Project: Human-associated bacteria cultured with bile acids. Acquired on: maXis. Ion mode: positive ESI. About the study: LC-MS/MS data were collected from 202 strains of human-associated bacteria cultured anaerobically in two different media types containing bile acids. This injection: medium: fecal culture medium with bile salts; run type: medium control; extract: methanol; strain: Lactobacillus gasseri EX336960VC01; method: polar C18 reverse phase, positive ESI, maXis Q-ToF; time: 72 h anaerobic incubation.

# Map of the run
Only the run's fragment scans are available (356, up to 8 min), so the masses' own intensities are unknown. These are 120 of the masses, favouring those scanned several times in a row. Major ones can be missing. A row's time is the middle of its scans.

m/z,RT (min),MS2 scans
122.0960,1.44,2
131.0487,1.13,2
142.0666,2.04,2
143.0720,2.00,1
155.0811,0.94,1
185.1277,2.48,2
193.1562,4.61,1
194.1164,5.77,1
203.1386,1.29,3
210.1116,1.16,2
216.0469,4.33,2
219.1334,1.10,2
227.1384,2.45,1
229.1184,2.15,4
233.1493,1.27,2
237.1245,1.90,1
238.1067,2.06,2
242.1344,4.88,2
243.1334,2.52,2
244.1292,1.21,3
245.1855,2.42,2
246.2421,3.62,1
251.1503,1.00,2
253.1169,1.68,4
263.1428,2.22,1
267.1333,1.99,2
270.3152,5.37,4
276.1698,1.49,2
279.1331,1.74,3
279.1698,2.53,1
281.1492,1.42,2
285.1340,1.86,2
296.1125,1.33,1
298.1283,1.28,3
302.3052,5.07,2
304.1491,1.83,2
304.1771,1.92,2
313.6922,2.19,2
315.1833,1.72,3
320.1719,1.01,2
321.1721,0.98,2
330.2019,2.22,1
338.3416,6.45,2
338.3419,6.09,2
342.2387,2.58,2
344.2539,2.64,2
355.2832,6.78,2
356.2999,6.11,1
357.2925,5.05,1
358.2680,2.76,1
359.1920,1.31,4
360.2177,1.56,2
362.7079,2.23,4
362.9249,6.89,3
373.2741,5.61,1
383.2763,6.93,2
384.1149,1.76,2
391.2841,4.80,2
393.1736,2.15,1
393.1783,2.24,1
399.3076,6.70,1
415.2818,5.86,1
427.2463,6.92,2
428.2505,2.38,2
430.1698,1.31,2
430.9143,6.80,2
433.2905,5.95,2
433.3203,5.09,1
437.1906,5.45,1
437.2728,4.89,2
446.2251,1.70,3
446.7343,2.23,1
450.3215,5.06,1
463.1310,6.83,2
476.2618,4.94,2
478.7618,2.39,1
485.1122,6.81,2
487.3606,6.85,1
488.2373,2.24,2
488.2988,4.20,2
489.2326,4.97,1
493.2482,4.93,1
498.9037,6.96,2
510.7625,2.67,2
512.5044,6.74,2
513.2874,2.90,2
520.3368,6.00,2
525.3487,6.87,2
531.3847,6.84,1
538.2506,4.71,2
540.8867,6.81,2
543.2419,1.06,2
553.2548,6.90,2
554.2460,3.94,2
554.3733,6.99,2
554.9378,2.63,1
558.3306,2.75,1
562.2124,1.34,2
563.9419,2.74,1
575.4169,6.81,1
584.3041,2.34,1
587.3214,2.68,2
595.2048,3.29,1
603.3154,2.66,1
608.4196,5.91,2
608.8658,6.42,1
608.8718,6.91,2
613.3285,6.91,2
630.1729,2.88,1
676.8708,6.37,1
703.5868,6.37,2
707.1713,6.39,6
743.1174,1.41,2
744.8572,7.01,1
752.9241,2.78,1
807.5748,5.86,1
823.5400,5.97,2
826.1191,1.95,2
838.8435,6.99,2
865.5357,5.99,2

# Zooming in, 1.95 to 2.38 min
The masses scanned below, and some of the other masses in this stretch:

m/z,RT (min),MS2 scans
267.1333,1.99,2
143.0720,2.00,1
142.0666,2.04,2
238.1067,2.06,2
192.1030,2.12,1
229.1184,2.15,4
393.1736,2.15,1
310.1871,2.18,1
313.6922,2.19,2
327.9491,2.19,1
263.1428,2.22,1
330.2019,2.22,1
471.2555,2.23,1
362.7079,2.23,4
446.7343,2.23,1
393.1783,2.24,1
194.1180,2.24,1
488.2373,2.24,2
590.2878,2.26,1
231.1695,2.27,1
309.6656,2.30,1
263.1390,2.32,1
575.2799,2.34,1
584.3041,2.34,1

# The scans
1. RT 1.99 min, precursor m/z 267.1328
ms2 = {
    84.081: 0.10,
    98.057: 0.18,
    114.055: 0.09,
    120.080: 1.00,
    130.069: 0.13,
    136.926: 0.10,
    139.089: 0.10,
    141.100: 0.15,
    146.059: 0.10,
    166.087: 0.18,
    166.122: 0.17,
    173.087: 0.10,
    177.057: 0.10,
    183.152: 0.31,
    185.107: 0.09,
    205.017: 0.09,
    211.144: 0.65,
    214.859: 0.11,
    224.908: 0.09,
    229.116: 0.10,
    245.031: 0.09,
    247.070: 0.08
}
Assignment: C13H19N2O4+; most likely C13H18N2O4 as [M+H]+. No structure assigned. This scan alone may not settle the call. Confidence 0.77.

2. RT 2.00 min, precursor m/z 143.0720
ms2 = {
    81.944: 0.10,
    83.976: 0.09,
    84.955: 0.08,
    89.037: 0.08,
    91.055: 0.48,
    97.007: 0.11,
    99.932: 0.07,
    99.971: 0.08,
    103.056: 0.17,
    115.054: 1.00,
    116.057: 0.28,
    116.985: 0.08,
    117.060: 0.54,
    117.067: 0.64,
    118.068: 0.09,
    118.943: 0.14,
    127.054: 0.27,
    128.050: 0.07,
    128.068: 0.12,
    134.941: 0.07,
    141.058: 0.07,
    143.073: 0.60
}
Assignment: By mass alone: 128.050 C9H6N+, 127.054 C10H7+, 115.054 C9H7+, 91.055 C7H7+.

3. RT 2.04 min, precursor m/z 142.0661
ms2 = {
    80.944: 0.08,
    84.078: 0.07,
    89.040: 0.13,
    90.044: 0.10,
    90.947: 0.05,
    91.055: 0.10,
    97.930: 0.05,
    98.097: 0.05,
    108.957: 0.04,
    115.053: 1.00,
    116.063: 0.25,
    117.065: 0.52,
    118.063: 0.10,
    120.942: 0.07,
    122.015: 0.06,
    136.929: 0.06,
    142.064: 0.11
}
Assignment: Ion formula probably C10H8N+. This scan alone may not settle the call.

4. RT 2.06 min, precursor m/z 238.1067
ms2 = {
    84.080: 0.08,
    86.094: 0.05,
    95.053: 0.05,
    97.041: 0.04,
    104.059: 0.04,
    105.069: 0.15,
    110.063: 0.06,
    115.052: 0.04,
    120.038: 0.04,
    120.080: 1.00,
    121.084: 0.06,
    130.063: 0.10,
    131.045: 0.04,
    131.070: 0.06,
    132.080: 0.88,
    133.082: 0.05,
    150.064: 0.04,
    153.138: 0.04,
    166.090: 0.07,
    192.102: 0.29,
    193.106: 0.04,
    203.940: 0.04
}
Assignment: C12H16NO4+; most likely C12H15NO4 as [M+H]+. No structure assigned. This scan alone may not settle the call. Confidence 0.76.
Ranked candidates for C12H15NO4 [M+H]+: 2-[(2-methoxyacetyl)amino]-3-phenylpropanoic acid, COCC(=O)NC(Cc1ccccc1)C(=O)O (14%) | something else (86%)

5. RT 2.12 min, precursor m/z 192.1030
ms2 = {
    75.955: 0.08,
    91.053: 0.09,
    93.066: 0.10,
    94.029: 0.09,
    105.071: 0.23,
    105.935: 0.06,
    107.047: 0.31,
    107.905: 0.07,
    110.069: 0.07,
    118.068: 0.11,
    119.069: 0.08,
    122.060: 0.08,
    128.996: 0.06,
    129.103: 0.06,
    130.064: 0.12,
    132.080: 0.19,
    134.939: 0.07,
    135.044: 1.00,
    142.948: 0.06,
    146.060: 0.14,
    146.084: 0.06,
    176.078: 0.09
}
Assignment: The ion is C11H14NO2+. This scan alone may not settle the call. Confidence 0.97.

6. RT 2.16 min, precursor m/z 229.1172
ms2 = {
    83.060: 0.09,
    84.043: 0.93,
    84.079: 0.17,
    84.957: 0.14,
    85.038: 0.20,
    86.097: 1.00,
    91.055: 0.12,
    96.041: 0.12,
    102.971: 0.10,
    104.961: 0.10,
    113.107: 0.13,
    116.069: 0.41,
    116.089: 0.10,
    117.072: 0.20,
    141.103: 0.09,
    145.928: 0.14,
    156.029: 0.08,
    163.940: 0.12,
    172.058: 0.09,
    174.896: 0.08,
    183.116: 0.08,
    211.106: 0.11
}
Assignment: Mass differences fit H2O to 211.106. The ion is C10H17N2O4+. This scan alone may not settle the call.

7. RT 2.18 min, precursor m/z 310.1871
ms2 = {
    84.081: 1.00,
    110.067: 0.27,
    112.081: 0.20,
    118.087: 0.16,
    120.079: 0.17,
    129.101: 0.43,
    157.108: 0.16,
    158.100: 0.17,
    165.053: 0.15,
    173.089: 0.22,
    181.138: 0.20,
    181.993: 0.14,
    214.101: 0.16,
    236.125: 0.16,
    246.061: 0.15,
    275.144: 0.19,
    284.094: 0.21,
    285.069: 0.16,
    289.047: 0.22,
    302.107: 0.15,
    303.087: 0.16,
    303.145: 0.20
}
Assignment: By mass alone: 157.108 C6H13N4O+, 118.087 C5H12NO2+, 84.081 C5H10N+.

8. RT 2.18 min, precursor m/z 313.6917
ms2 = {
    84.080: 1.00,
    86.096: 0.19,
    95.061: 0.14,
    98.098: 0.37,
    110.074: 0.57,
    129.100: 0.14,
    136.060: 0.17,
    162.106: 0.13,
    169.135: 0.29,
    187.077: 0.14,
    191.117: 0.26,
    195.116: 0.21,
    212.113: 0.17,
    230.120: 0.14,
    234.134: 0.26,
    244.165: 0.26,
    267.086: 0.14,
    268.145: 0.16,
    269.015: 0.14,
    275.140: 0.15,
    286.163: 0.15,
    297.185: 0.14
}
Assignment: By mass alone: 95.061 C5H7N2+, 86.096 C5H12N+, 84.080 C5H10N+.

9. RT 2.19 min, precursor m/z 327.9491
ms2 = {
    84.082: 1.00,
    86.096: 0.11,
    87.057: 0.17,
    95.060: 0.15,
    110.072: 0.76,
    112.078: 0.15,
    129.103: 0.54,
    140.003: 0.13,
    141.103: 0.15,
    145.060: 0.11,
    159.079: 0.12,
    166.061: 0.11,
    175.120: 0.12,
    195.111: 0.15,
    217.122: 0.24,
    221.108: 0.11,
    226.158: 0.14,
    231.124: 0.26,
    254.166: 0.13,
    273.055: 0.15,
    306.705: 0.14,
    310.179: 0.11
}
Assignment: By mass alone: 95.060 C5H7N2+, 86.096 C5H12N+, 84.082 C5H10N+.

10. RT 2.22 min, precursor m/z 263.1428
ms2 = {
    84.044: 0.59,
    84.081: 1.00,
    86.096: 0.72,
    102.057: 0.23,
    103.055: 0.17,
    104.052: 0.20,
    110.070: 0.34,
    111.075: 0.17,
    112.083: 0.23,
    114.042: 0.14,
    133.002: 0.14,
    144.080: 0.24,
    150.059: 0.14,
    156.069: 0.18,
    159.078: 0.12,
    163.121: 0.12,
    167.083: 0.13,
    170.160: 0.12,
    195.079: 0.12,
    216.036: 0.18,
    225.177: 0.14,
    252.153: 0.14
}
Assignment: Mass differences fit C5H8 to 195.079. [M+H]+ of C11H22N2O3S; a weak lead is Leu-met, CSCCC(NC(=O)C(N)CC(C)C)C(=O)O or something close to it. Confidence 0.54. Class: Carboxylic acids and derivatives. This scan alone may not settle the call.

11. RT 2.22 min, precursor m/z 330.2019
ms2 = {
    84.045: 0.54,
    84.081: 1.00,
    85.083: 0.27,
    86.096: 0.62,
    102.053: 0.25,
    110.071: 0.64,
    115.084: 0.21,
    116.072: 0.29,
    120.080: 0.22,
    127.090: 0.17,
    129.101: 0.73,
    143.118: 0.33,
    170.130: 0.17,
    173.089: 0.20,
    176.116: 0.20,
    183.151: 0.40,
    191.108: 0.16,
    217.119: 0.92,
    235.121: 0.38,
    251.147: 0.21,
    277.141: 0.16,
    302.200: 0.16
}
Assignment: Ion formula probably C15H28N3O5+. This scan alone may not settle the call. Confidence 0.75.
Ranked candidates for C15H27N3O5 [M+H]+: Leu-Pro-Thr, CC(C)CC(N)C(=O)N1CCCC1C(=O)NC(C(=O)O)C(C)O (16%) | Ile-Pro-Thr, CCC(C)C(N)C(=O)N1CCCC1C(=O)NC(C(=O)O)C(C)O (8%) | something else (76%)

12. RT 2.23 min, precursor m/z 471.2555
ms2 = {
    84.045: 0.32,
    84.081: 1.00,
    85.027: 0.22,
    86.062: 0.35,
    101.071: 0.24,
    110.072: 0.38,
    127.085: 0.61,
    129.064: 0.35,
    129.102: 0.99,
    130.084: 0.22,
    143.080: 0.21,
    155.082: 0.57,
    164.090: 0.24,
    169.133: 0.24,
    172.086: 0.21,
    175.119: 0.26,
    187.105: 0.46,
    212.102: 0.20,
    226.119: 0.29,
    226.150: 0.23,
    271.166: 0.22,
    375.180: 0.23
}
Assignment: By mass alone: 101.071 C4H9N2O+, 84.081 C5H10N+, 84.045 C4H6NO+.

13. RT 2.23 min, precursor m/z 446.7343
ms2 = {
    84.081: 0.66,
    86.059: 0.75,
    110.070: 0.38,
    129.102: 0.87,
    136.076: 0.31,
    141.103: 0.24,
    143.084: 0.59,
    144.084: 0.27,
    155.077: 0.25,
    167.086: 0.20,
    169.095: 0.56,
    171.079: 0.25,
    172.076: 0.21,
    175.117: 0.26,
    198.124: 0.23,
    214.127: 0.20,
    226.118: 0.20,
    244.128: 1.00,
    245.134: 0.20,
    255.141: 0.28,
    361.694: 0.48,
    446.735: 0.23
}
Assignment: By mass alone: 141.103 C7H13N2O+, 136.076 C8H10NO+, 129.102 C6H13N2O+, 86.059 C4H8NO+, 84.081 C5H10N+.

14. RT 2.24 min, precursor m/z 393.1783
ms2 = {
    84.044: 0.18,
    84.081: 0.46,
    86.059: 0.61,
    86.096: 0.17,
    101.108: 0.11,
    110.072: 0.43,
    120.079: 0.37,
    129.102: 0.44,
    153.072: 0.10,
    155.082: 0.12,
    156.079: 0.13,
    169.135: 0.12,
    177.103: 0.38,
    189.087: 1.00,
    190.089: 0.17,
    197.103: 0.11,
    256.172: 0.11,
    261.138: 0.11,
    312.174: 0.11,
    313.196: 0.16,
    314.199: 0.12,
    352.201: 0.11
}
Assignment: Ion formula probably C21H26N2NaO4+. This scan alone may not settle the call. Confidence 0.72.

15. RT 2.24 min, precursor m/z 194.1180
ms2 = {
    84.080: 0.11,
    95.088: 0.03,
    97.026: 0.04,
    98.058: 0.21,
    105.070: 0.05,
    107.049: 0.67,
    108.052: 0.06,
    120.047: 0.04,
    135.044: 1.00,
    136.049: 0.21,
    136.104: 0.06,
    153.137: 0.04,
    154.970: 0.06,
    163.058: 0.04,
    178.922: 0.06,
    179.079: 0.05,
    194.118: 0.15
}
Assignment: Mass differences fit C3H9N to 135.044. The ion is C11H16NO2+. This scan alone may not settle the call. Confidence 0.97.

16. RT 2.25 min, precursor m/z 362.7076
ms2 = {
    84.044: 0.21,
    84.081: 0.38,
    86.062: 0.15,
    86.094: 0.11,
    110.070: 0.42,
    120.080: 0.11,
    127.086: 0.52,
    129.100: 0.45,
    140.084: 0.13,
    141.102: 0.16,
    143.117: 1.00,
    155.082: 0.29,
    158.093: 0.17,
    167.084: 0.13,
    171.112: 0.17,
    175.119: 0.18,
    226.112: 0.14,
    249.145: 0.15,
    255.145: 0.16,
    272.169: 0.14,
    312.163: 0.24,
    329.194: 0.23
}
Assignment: By mass alone: 120.080 C8H10N+, 84.081 C5H10N+, 84.044 C4H6NO+.

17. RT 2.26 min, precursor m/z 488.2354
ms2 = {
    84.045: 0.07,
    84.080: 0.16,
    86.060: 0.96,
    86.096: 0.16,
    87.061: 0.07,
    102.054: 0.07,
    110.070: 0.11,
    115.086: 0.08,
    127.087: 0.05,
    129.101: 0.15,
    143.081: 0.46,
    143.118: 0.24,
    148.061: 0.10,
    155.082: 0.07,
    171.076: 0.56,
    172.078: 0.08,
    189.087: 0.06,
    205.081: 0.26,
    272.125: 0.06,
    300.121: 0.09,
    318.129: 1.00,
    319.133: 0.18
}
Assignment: Peaks explained: 318.129 C12H20N3O7+, 171.076 C7H11N2O3+, 86.060 C4H8NO+. C20H34N5O9+; most likely C20H33N5O9 as [M+H]+. No structure assigned. Confidence 0.76.
Ranked candidates for C20H33N5O9 [M+H]+: CC(C)CC(NC(=O)CN)C(=O)N1CC(O)CC1C(=O)NCC(=O)NC(CCC(=O)O)C(=O)O (25%) | CCC(C)C(NC(=O)CN)C(=O)N1CC(O)CC1C(=O)NCC(=O)NC(CCC(=O)O)C(=O)O (in silico) (3%) | something else (72%)

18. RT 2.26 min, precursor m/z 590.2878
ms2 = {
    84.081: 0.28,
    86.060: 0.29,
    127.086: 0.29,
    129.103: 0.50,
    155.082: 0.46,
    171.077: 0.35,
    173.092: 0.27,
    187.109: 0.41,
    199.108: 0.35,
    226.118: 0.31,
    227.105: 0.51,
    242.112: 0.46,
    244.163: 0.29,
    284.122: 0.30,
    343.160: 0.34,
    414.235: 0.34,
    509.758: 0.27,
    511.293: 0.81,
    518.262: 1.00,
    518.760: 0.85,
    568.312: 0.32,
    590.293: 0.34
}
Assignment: By mass alone: 173.092 C7H13N2O3+, 129.103 C6H13N2O+, 86.060 C4H8NO+, 84.081 C5H10N+.

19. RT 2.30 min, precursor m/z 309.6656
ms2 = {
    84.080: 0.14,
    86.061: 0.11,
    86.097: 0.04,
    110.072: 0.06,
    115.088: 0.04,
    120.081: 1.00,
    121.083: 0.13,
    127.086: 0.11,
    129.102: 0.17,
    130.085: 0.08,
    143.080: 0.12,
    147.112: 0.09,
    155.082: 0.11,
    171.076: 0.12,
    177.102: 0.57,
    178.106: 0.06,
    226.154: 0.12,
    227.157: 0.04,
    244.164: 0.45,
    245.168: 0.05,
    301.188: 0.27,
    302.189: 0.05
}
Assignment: By mass alone: 86.061 C4H8NO+, 84.080 C5H10N+.

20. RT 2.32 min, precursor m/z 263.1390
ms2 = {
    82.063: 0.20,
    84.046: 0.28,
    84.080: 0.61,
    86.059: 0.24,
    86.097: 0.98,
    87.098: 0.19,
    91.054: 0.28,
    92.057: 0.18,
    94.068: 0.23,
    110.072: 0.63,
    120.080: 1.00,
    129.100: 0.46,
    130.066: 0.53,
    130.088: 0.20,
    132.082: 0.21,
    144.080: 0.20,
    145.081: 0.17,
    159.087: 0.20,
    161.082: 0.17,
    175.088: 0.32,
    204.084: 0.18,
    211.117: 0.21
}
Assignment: Fragments: 130.066 C9H8N+, 120.080 C8H10N+, 86.097 C5H12N+. Ion formula probably C14H19N2O3+.

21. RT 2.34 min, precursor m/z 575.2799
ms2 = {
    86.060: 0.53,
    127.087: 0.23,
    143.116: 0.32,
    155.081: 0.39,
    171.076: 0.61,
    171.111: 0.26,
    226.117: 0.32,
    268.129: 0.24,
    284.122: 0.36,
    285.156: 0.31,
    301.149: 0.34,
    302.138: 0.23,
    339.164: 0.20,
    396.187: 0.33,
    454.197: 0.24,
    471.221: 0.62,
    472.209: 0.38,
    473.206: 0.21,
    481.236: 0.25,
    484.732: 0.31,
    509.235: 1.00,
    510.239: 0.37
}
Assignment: Ion formula probably C25H40N6NaO8+. This ion alone may not settle the call. Confidence 0.71.

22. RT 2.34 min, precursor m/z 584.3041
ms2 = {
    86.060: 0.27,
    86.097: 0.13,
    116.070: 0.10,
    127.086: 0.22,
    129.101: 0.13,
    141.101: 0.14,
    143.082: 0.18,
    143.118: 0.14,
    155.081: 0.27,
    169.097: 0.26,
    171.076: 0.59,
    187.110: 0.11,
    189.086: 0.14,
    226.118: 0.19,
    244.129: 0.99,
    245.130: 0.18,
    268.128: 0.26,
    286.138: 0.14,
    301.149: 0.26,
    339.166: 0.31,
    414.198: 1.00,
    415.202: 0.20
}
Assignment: Assigned product ions: 414.198 C17H28N5O7+, 268.128 C12H18N3O4+, 244.129 C10H18N3O4+, 171.076 C7H11N2O3+, 155.081 C7H11N2O2+, 86.060 C4H8NO+. Ion formula probably C25H42N7O9+. Confidence 0.64.

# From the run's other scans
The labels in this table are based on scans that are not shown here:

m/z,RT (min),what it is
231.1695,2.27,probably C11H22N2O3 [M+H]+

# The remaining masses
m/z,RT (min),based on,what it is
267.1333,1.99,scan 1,probably C13H18N2O4 [M+H]+
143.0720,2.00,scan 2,unknown
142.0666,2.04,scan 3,tentatively C10H8N+
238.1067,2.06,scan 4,probably C12H15NO4 [M+H]+
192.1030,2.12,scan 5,probably C11H14NO2+
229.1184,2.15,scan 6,probably C10H17N2O4+
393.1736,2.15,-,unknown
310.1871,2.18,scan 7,unknown
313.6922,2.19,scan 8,unknown
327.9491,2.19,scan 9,unknown
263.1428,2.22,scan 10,"tentatively Leu-met or an isomer, C11H22N2O3S [M+H]+"
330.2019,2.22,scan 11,tentatively C15H28N3O5+
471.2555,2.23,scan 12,unknown
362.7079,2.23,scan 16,unknown
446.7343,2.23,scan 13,unknown
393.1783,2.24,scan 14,tentatively C21H26N2NaO4+
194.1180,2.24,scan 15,probably C11H16NO2+
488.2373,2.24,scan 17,probably C20H33N5O9 [M+H]+
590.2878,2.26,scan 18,unknown
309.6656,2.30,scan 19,unknown
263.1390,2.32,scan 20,tentatively C14H19N2O3+
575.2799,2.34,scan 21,tentatively C25H40N6NaO8+
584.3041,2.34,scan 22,tentatively C25H42N7O9+